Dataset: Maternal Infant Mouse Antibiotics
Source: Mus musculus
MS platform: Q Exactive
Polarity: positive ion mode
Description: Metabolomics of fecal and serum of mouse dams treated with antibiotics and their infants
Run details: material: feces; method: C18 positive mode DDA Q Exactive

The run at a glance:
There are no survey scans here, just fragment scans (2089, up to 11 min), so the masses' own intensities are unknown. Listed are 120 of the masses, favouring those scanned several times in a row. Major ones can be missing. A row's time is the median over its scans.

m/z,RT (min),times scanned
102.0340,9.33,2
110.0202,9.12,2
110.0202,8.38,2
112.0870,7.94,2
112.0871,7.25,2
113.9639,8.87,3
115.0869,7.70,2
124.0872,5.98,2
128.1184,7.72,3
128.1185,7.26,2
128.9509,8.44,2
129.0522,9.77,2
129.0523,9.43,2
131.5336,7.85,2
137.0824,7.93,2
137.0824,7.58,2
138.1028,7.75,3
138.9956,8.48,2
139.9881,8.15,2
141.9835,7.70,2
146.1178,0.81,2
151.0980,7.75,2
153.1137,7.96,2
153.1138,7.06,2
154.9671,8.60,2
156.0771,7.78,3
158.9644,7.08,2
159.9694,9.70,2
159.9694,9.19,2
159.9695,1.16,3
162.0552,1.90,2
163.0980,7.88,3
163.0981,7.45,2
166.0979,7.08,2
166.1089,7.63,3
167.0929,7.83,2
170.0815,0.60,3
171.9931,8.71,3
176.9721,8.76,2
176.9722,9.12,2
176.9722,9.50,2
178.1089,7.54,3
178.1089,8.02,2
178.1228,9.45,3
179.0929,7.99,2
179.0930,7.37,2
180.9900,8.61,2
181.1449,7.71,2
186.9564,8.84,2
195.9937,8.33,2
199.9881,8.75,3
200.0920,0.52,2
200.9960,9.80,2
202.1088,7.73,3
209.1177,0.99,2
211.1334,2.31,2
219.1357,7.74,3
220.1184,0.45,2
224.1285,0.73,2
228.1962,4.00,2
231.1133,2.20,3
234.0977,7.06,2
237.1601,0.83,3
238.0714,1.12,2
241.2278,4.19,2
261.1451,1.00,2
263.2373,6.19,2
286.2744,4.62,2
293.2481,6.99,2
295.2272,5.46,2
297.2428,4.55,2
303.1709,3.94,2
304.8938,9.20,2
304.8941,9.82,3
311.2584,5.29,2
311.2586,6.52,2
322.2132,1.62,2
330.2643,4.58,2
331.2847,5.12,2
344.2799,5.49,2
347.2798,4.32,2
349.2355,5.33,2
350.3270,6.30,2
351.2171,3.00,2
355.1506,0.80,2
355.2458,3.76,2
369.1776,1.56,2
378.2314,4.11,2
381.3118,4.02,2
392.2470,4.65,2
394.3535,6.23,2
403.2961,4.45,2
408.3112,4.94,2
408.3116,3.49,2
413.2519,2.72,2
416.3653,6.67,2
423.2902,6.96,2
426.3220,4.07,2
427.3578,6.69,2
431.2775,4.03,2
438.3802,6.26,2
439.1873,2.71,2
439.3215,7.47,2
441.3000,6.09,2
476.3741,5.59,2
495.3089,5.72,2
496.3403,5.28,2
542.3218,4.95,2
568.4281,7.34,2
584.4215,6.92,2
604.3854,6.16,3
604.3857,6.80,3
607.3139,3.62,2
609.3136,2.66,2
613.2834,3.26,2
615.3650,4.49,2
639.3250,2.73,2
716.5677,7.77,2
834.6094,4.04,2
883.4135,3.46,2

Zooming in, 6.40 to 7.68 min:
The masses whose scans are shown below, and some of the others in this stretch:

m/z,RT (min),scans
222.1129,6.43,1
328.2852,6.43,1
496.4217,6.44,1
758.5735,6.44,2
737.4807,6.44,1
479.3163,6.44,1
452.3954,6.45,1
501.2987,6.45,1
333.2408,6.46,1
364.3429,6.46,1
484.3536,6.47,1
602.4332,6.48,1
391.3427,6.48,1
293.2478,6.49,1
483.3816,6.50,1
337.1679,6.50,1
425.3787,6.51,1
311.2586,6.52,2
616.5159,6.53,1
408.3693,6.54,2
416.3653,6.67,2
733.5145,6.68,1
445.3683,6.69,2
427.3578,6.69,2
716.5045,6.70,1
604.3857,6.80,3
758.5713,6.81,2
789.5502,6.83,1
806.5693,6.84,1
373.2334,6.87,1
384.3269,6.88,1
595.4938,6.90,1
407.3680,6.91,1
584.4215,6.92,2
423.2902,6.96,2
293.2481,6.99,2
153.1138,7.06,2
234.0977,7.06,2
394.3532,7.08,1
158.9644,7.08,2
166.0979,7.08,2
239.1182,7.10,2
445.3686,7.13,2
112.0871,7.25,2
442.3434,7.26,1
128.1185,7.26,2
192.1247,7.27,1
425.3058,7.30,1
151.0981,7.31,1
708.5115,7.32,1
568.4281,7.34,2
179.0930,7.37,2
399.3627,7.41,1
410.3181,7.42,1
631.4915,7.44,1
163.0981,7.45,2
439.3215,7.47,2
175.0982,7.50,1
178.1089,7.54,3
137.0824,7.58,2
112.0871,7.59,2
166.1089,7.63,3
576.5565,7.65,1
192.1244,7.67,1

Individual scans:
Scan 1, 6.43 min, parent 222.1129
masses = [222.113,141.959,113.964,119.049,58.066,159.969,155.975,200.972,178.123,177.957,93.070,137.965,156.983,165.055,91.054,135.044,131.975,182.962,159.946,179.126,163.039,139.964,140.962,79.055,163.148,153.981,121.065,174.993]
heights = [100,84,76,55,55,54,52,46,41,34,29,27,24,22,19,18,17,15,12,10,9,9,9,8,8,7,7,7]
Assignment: Best ion formula, uncertain: C12H16NO3+. Some main peaks are unassigned, so the spectrum may be mixed.

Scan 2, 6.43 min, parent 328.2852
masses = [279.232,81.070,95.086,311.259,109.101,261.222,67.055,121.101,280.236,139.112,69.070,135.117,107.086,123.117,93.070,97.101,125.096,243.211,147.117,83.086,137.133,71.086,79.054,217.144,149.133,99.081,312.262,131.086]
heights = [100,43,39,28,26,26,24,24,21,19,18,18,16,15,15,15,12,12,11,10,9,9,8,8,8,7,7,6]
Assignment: A weak lead: FA 18:2;O methyl ester, C19H34O3, [M+NH4]+.
Peak formulas, by exact mass: 311.259: C19H35O3+; 279.232: C18H31O2+; 261.222: C18H29O+; 243.211: C18H27+; 149.133: C11H17+; 147.117: C11H15+; 139.112: C9H15O+; 137.133: C10H17+; 135.117: C10H15+; 131.086: C10H11+; 125.096: C8H13O+; 123.117: C9H15+; 109.101: C8H13+; 107.086: C8H11+; 99.081: C6H11O+; 97.101: C7H13+; 95.086: C7H11+; 93.070: C7H9+; 83.086: C6H11+; 81.070: C6H9+; 79.054: C6H7+; 71.086: C5H11+; 69.070: C5H9+; 67.055: C5H7+

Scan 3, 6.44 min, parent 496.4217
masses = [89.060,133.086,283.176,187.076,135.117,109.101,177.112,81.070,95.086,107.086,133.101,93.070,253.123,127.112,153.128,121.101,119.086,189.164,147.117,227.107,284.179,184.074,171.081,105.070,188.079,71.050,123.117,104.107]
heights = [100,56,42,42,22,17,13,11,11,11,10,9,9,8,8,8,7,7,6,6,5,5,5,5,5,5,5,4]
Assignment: Likely formula C26H54O7 ([M+NH4]+, ion C26H58NO7+). A better scan would help confirm this.
Structure candidates for C26H54O7 [M+NH4]+, most likely first: 3,6,9,12,15,18-Hexaoxadotriacontan-1-ol, CCCCCCCCCCCCCCOCCOCCOCCOCCOCCOCCO, p=28%; CCCCCCCCCCCCC(C)OCCOCCOCCOCCOCCOCCO (in silico), p=5%; other, p=67%
Peak formulas, by exact mass: 283.176: C12H27O7+; 189.164: C14H21+; 153.128: C10H17O+; 147.117: C11H15+; 135.117: C10H15+; 133.101: C10H13+; 127.112: C8H15O+; 123.117: C9H15+; 119.086: C9H11+; 109.101: C8H13+; 107.086: C8H11+; 105.070: C8H9+; 95.086: C7H11+; 93.070: C7H9+; 81.070: C6H9+; 71.050: C4H7O+

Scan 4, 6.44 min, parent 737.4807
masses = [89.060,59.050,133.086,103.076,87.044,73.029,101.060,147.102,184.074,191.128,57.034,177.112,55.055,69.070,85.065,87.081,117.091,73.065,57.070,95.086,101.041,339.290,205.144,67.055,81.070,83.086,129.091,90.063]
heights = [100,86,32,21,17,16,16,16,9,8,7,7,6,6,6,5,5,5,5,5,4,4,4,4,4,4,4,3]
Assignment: Likely formula C40H66N4O7 ([M+Na]+, ion C40H66N4NaO7+). Another ion of the same compound would help confirm this.
Peak formulas, by exact mass: 191.128: C9H19O4+; 147.102: C7H15O3+; 117.091: C6H13O2+; 103.076: C5H11O2+; 101.060: C5H9O2+; 95.086: C7H11+; 87.081: C5H11O+; 87.044: C4H7O2+; 85.065: C5H9O+; 73.065: C4H9O+; 73.029: C3H5O2+; 69.070: C5H9+; 59.050: C3H7O+; 57.070: C4H9+; 57.034: C3H5O+; 55.055: C4H7+

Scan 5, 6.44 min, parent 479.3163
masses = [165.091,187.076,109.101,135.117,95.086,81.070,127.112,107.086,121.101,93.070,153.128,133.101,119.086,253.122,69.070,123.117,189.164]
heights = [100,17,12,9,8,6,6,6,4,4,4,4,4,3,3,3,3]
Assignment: Best ion formula, uncertain: C31H43O4+. Another ion of the same compound would help confirm this.
Peak formulas, by exact mass: 187.076: C12H11O2+; 165.091: C10H13O2+; 135.117: C10H15+; 127.112: C8H15O+; 109.101: C8H13+; 107.086: C8H11+; 95.086: C7H11+; 81.070: C6H9+

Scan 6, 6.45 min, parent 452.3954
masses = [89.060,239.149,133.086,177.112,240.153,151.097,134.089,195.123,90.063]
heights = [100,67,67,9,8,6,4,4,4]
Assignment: [M+NH4]+ of C24H50O6; probably CCCCCCCCCCCCCCOCCOCCOCCOCCOCCO or a near isomer. Likely class: Organooxygen compounds.
Peak formulas, by exact mass: 239.149: C10H23O6+; 195.123: C8H19O5+; 151.097: C6H15O4+

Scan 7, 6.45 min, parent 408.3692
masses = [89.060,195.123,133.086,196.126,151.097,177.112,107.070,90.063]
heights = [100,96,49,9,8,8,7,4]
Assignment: [M+NH4]+ of C22H46O5; a weak lead is 2-[2-[2-(2-tetradecoxyethoxy)ethoxy]ethoxy]ethanol, CCCCCCCCCCCCCCOCCOCCOCCOCCO or something close to it. Likely class: Organooxygen compounds.
Peak formulas, by exact mass: 195.123: C8H19O5+; 151.097: C6H15O4+; 107.070: C4H11O3+

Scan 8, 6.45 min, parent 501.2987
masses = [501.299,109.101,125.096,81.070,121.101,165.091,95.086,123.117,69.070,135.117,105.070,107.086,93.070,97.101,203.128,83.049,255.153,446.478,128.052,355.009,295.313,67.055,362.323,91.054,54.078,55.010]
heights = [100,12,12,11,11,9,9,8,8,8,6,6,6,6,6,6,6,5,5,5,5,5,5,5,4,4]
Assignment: Likely formula C31H42O4 ([M+Na]+, ion C31H42NaO4+). Another ion of the same compound would help confirm this.
Peak formulas, by exact mass: 501.299: C31H42NaO4+ (precursor); 203.128: C10H19O4+; 165.091: C10H13O2+; 135.117: C10H15+; 125.096: C8H13O+; 123.117: C9H15+; 109.101: C8H13+; 107.086: C8H11+; 105.070: C8H9+; 97.101: C7H13+; 95.086: C7H11+; 93.070: C7H9+; 91.054: C7H7+; 83.049: C5H7O+; 81.070: C6H9+; 69.070: C5H9+; 67.055: C5H7+

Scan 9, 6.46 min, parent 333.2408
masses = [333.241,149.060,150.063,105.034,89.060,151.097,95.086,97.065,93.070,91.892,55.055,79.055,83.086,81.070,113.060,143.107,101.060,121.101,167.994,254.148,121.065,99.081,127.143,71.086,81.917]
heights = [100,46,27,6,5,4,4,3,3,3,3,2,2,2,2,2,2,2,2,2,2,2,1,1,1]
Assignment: Comes out with scan 2, and together they fit one molecule, C19H34O3, as [M+NH4]+ there and [M+Na]+ here. So this ion is probably C19H34NaO3+.

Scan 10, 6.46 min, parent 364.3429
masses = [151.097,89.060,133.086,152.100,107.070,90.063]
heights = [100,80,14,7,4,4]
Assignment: [M+NH4]+ of C20H42O4; a weak lead is 2-[2-(2-tetradecoxyethoxy)ethoxy]ethanol, CCCCCCCCCCCCCCOCCOCCOCCO or something close to it. Likely class: Organooxygen compounds.
Peak formulas, by exact mass: 151.097: C6H15O4+; 107.070: C4H11O3+

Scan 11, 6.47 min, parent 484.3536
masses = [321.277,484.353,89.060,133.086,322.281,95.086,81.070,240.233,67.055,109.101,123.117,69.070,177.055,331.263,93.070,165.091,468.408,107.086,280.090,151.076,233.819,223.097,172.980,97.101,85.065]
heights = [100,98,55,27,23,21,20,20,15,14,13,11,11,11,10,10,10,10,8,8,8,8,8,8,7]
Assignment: Best ion formula, uncertain: C29H46N3O3+. Another ion of the same compound would help confirm this.
Peak formulas, by exact mass: 484.353: C29H46N3O3+ (precursor); 331.263: C22H35O2+; 321.277: C19H35N3O+•; 240.233: C15H30NO+; 177.055: C10H9O3+; 165.091: C10H13O2+; 151.076: C9H11O2+; 123.117: C9H15+; 109.101: C8H13+; 107.086: C8H11+; 97.101: C7H13+; 95.086: C7H11+; 93.070: C7H9+; 85.065: C5H9O+; 81.070: C6H9+; 69.070: C5H9+; 67.055: C5H7+

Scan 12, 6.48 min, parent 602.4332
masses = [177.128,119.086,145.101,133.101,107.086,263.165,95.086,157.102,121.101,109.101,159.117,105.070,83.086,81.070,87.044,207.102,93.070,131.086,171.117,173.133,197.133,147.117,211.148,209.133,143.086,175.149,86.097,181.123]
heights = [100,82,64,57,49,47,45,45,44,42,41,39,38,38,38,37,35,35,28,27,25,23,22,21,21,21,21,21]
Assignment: Low-mass fragments fit 173.133 C13H17+, 171.117 C13H15+, 159.117 C12H15+, 157.102 C12H13+, 147.117 C11H15+, 145.101 C11H13+, 143.086 C11H11+, 133.101 C10H13+, 131.086 C10H11+, 119.086 C9H11+, 109.101 C8H13+, 107.086 C8H11+, 105.070 C8H9+, 95.086 C7H11+, 93.070 C7H9+, 87.044 C4H7O2+, 86.097 C5H12N+, 83.086 C6H11+, 81.070 C6H9+. Commonly read as 86.097 (leucine or isoleucine immonium), though other structures fit. Ranked ion formulas (unconfirmed): C36H61NO4P+, score 0.13. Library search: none.

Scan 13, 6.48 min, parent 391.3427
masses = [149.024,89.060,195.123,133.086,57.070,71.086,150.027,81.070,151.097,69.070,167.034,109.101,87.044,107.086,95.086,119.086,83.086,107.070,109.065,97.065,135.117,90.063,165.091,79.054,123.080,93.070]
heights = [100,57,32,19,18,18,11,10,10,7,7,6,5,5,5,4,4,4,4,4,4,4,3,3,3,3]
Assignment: Elutes with scan 7, and together they fit one molecule, C22H46O5, as [M+NH4]+ there and [M+H]+ here. That would make the ion C22H47O5+.
Peak formulas, by exact mass: 195.123: C8H19O5+; 151.097: C6H15O4+; 119.086: C9H11+; 109.101: C8H13+; 109.065: C7H9O+; 107.086: C8H11+; 107.070: C4H11O3+; 95.086: C7H11+; 87.044: C4H7O2+; 83.086: C6H11+; 81.070: C6H9+; 71.086: C5H11+; 69.070: C5H9+; 57.070: C4H9+

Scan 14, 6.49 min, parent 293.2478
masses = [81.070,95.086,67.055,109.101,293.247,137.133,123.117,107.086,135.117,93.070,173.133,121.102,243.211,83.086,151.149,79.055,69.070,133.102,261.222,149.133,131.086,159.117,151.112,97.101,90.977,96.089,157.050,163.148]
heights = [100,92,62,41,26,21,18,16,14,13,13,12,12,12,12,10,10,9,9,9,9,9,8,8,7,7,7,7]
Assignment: Appears at about the same time as scan 2, and the two masses fit one molecule, C19H34O3, as [M+NH4]+ there and [M+H-H2O]+ here. Going by this scan only: A weak lead: FA 18:3 methyl ester, C19H32O2, [M+H]+.
Peak formulas, by exact mass: 293.247: C19H33O2+ (precursor); 261.222: C18H29O+; 243.211: C18H27+; 163.148: C12H19+; 159.117: C12H15+; 151.149: C11H19+; 151.112: C10H15O+; 149.133: C11H17+; 137.133: C10H17+; 135.117: C10H15+; 133.102: C10H13+; 131.086: C10H11+; 123.117: C9H15+; 109.101: C8H13+; 107.086: C8H11+; 97.101: C7H13+; 95.086: C7H11+; 93.070: C7H9+; 83.086: C6H11+; 81.070: C6H9+; 79.055: C6H7+; 69.070: C5H9+; 67.055: C5H7+

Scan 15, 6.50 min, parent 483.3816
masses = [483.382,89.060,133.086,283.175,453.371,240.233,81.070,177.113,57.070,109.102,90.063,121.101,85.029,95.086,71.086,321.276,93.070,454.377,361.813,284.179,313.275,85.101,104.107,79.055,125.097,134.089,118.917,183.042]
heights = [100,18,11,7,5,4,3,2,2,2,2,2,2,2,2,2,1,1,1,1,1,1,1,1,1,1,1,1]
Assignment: Likely formula C30H52O3 ([M+Na]+, ion C30H52NaO3+). Another ion of the same compound would help confirm this.
Peak formulas, by exact mass: 483.382: C30H52NaO3+ (precursor); 453.371: C29H50NaO2+; 321.276: C19H38NaO2+; 313.275: C19H37O3+; 125.097: C8H13O+; 109.102: C8H13+; 95.086: C7H11+; 93.070: C7H9+; 85.101: C6H13+; 85.029: C4H5O2+; 81.070: C6H9+; 79.055: C6H7+; 71.086: C5H11+; 57.070: C4H9+

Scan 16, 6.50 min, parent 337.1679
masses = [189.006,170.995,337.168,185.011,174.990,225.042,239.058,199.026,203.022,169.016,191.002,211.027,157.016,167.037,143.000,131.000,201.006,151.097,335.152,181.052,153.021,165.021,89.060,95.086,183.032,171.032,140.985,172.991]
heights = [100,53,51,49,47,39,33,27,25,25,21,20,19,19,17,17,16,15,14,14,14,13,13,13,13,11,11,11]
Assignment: Reads as metal adduct ion.

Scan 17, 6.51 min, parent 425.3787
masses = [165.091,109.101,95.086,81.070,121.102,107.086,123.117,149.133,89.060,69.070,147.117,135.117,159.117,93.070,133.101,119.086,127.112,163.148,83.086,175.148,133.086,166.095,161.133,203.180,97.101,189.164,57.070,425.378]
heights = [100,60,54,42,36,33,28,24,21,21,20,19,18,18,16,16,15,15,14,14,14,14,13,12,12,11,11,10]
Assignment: Composition C30H49O+; not identified further.
Peak formulas, by exact mass: 425.378: C30H49O+ (precursor); 203.180: C15H23+; 189.164: C14H21+; 175.148: C13H19+; 163.148: C12H19+; 161.133: C12H17+; 159.117: C12H15+; 149.133: C11H17+; 147.117: C11H15+; 135.117: C10H15+; 133.101: C10H13+; 127.112: C8H15O+; 123.117: C9H15+; 119.086: C9H11+; 109.101: C8H13+; 107.086: C8H11+; 97.101: C7H13+; 95.086: C7H11+; 93.070: C7H9+; 83.086: C6H11+; 81.070: C6H9+; 69.070: C5H9+; 57.070: C4H9+

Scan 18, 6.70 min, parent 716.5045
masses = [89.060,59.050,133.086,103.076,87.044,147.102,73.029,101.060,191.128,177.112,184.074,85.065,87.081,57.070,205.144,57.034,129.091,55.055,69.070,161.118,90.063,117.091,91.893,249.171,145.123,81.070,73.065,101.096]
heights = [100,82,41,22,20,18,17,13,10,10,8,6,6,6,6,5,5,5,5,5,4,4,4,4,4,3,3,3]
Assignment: Low-mass fragments fit 147.102 C7H15O3+, 133.086 C6H13O3+, 129.091 C7H13O2+, 103.076 C5H11O2+, 101.060 C5H9O2+, 89.060 C4H9O2+, 87.081 C5H11O+, 87.044 C4H7O2+, 85.065 C5H9O+, 73.029 C3H5O2+, 59.050 C3H7O+, 57.070 C4H9+, 57.034 C3H5O+, 55.055 C4H7+. Commonly read as 133.086 (polyethylene glycol unit), 89.060 (polyethylene glycol unit), though other structures fit. No formula scored well. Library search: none.

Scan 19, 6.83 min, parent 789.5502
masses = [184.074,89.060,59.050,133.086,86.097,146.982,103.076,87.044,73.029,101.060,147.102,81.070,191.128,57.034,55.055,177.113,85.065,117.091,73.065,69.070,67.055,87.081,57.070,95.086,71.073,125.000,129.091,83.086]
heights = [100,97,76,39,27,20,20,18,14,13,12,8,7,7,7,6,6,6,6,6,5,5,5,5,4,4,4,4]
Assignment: Low-mass fragments fit 147.102 C7H15O3+, 133.086 C6H13O3+, 117.091 C6H13O2+, 103.076 C5H11O2+, 101.060 C5H9O2+, 89.060 C4H9O2+, 87.081 C5H11O+, 87.044 C4H7O2+, 86.097 C5H12N+, 85.065 C5H9O+, 81.070 C6H9+, 73.065 C4H9O+, 73.029 C3H5O2+, 69.070 C5H9+, 67.055 C5H7+, 59.050 C3H7O+, 57.070 C4H9+, 57.034 C3H5O+, 55.055 C4H7+. Commonly read as 133.086 (polyethylene glycol unit), 89.060 (polyethylene glycol unit), though other structures fit. No formula scored well. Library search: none.

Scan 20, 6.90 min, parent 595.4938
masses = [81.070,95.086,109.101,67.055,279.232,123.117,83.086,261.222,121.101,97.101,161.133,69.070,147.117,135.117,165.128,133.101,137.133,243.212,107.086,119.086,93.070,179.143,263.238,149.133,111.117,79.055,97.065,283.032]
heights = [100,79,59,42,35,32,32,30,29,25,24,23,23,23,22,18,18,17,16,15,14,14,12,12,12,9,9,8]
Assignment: Best ion formula, uncertain: C36H67O6+.
Peak formulas, by exact mass: 279.232: C18H31O2+; 263.238: C18H31O+; 261.222: C18H29O+; 243.212: C18H27+; 179.143: C12H19O+; 165.128: C11H17O+; 161.133: C12H17+; 149.133: C11H17+; 147.117: C11H15+; 137.133: C10H17+; 135.117: C10H15+; 133.101: C10H13+; 123.117: C9H15+; 119.086: C9H11+; 111.117: C8H15+; 109.101: C8H13+; 107.086: C8H11+; 97.101: C7H13+; 97.065: C6H9O+; 95.086: C7H11+; 93.070: C7H9+; 83.086: C6H11+; 81.070: C6H9+; 79.055: C6H7+; 69.070: C5H9+; 67.055: C5H7+

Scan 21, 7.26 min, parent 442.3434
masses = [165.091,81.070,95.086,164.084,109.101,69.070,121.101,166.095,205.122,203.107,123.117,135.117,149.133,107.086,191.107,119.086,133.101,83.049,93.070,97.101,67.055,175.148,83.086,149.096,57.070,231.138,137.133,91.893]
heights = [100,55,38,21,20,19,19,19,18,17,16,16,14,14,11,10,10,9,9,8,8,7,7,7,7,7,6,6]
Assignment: Formula only (level 4): C27H43N3O2, [M+H]+.
Peak formulas, by exact mass: 231.138: C15H19O2+; 205.122: C13H17O2+; 203.107: C13H15O2+; 191.107: C12H15O2+; 175.148: C13H19+; 165.091: C10H13O2+; 164.084: C10H12O2+•; 149.133: C11H17+; 149.096: C10H13O+; 137.133: C10H17+; 135.117: C10H15+; 133.101: C10H13+; 123.117: C9H15+; 119.086: C9H11+; 109.101: C8H13+; 107.086: C8H11+; 97.101: C7H13+; 95.086: C7H11+; 93.070: C7H9+; 83.086: C6H11+; 83.049: C5H7O+; 81.070: C6H9+; 69.070: C5H9+; 67.055: C5H7+; 57.070: C4H9+

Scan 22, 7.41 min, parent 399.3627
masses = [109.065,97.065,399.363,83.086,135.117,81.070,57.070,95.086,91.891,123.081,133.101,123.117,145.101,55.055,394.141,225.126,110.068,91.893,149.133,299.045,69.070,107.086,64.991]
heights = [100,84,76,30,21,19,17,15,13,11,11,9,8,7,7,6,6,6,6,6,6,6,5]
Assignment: Likely formula C28H46O ([M+H]+, ion C28H47O+). Likely class: Steroids and steroid derivatives.
Structure candidates for C28H46O [M+H]+, most likely first: campest-4-en-3-one, CC(C)C(C)CCC(C)C1CCC2C3CCC4=CC(=O)CCC4(C)C3CCC12C, p=60%; CCC(C)CCCC(C)C1CCC2C3CCC4=CC(=O)CCC4(C)C3CCC12C, p=3%; other, p=37%
Peak formulas, by exact mass: 399.363: C28H47O+ (precursor); 149.133: C11H17+; 145.101: C11H13+; 135.117: C10H15+; 133.101: C10H13+; 123.117: C9H15+; 123.081: C8H11O+; 109.065: C7H9O+; 107.086: C8H11+; 97.065: C6H9O+; 95.086: C7H11+; 83.086: C6H11+; 81.070: C6H9+; 69.070: C5H9+; 57.070: C4H9+; 55.055: C4H7+

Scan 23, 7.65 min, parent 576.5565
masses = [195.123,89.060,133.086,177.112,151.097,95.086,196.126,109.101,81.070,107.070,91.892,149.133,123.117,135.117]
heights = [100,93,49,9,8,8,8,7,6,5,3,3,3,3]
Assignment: Likely formula C34H70O5 ([M+NH4]+, ion C34H74NO5+).
Structure candidates for C34H70O5 [M+NH4]+, most likely first: CCCCCCCCCCCCCCCCCCCCCCCCCCOCCOCCOCCOCCO (in silico), p=17%; CCCCCCCCCCCCCOCCOCCOCCOCCOCCCCCCCCCCCCC, p=7%; other, p=76%
Peak formulas, by exact mass: 195.123: C8H19O5+; 151.097: C6H15O4+; 109.101: C8H13+; 107.070: C4H11O3+; 95.086: C7H11+; 81.070: C6H9+

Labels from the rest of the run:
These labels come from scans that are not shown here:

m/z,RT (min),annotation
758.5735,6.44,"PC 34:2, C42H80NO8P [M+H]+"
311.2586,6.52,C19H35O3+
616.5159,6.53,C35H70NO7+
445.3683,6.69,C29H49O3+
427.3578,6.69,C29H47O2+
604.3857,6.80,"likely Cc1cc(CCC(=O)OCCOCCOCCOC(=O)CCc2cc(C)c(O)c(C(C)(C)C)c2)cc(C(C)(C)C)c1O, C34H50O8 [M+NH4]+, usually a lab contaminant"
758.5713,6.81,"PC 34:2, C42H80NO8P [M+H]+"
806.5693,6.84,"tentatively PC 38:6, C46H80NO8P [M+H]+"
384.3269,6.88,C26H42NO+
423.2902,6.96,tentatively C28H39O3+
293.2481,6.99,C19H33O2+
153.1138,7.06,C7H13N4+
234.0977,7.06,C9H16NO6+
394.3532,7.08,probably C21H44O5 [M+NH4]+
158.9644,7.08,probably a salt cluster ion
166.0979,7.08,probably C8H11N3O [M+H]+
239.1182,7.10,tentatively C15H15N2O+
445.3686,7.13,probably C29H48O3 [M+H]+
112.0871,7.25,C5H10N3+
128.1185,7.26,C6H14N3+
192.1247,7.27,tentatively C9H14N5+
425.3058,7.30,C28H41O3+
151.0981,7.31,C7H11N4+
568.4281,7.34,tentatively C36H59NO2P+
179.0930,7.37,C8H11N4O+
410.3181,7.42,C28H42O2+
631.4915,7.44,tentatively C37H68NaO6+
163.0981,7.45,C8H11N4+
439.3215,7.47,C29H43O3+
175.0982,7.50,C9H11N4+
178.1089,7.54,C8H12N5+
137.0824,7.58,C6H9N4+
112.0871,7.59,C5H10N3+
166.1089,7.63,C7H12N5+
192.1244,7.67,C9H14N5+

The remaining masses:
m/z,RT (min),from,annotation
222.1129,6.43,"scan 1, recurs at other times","tentatively C12H16NO3+ (the spectrum may be mixed) (perhaps background, or a peak's tail)"
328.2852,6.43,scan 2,"tentatively FA 18:2;O methyl ester, C19H34O3 [M+NH4]+"
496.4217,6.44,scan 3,probably C26H54O7 [M+NH4]+
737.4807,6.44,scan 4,probably C40H66N4O7 [M+Na]+
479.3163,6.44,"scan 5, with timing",probably [M+H]+ of the molecule that gives 501.2987 (C31H42O4)
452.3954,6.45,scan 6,"likely CCCCCCCCCCCCCCOCCOCCOCCOCCOCCO or an isomer, C24H50O6 [M+NH4]+, usually a lab contaminant"
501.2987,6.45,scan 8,probably C31H42O4 [M+Na]+
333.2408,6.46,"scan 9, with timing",probably [M+Na]+ of the molecule that gives 328.2852 (tentatively FA 18:2;O methyl ester)
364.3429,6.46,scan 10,"tentatively 2-[2-(2-tetradecoxyethoxy)ethoxy]ethanol or an isomer, C20H42O4 [M+NH4]+, usually a lab contaminant"
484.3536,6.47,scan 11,tentatively C29H46N3O3+
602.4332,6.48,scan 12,unassigned
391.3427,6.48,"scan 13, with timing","probably [M+H]+ of the molecule that gives 408.3693 (C22H46O5), usually a lab contaminant"
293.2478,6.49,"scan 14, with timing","tentatively FA 18:3 methyl ester, C19H32O2 [M+H]+, though it may just be [M+H-H2O]+ of the molecule that gives 328.2852 (tentatively FA 18:2;O methyl ester)"
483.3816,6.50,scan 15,probably C30H52O3 [M+Na]+
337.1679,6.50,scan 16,probably a metal adduct ion
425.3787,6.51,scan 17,C30H49O+
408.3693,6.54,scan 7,"tentatively 2-[2-[2-(2-tetradecoxyethoxy)ethoxy]ethoxy]ethanol or an isomer, C22H46O5 [M+NH4]+, usually a lab contaminant"
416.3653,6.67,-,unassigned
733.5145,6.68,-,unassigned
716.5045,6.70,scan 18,unassigned
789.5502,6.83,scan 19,unassigned
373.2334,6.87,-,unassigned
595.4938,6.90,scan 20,tentatively C36H67O6+
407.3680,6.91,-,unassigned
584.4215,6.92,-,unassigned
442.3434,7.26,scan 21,probably C27H43N3O2 [M+H]+
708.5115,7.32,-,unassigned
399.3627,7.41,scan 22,probably C28H46O [M+H]+
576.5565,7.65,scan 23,probably C34H70O5 [M+NH4]+

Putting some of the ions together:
- At 6.43 min, 2 masses probably come from one molecule, tentatively FA 18:2;O methyl ester (C19H34O3): 328.2852 [M+NH4]+ and 333.2408 [M+Na]+.
- At 6.45 min, 2 masses probably come from one molecule, C31H42O4: 501.2987 [M+Na]+ and 479.3163 [M+H]+.
- At 6.54 min, 2 masses probably come from one molecule, tentatively 2-[2-[2-(2-tetradecoxyethoxy)ethoxy]ethoxy]ethanol or an isomer (C22H46O5), usually a lab contaminant: 408.3693 [M+NH4]+ and 391.3427 [M+H]+.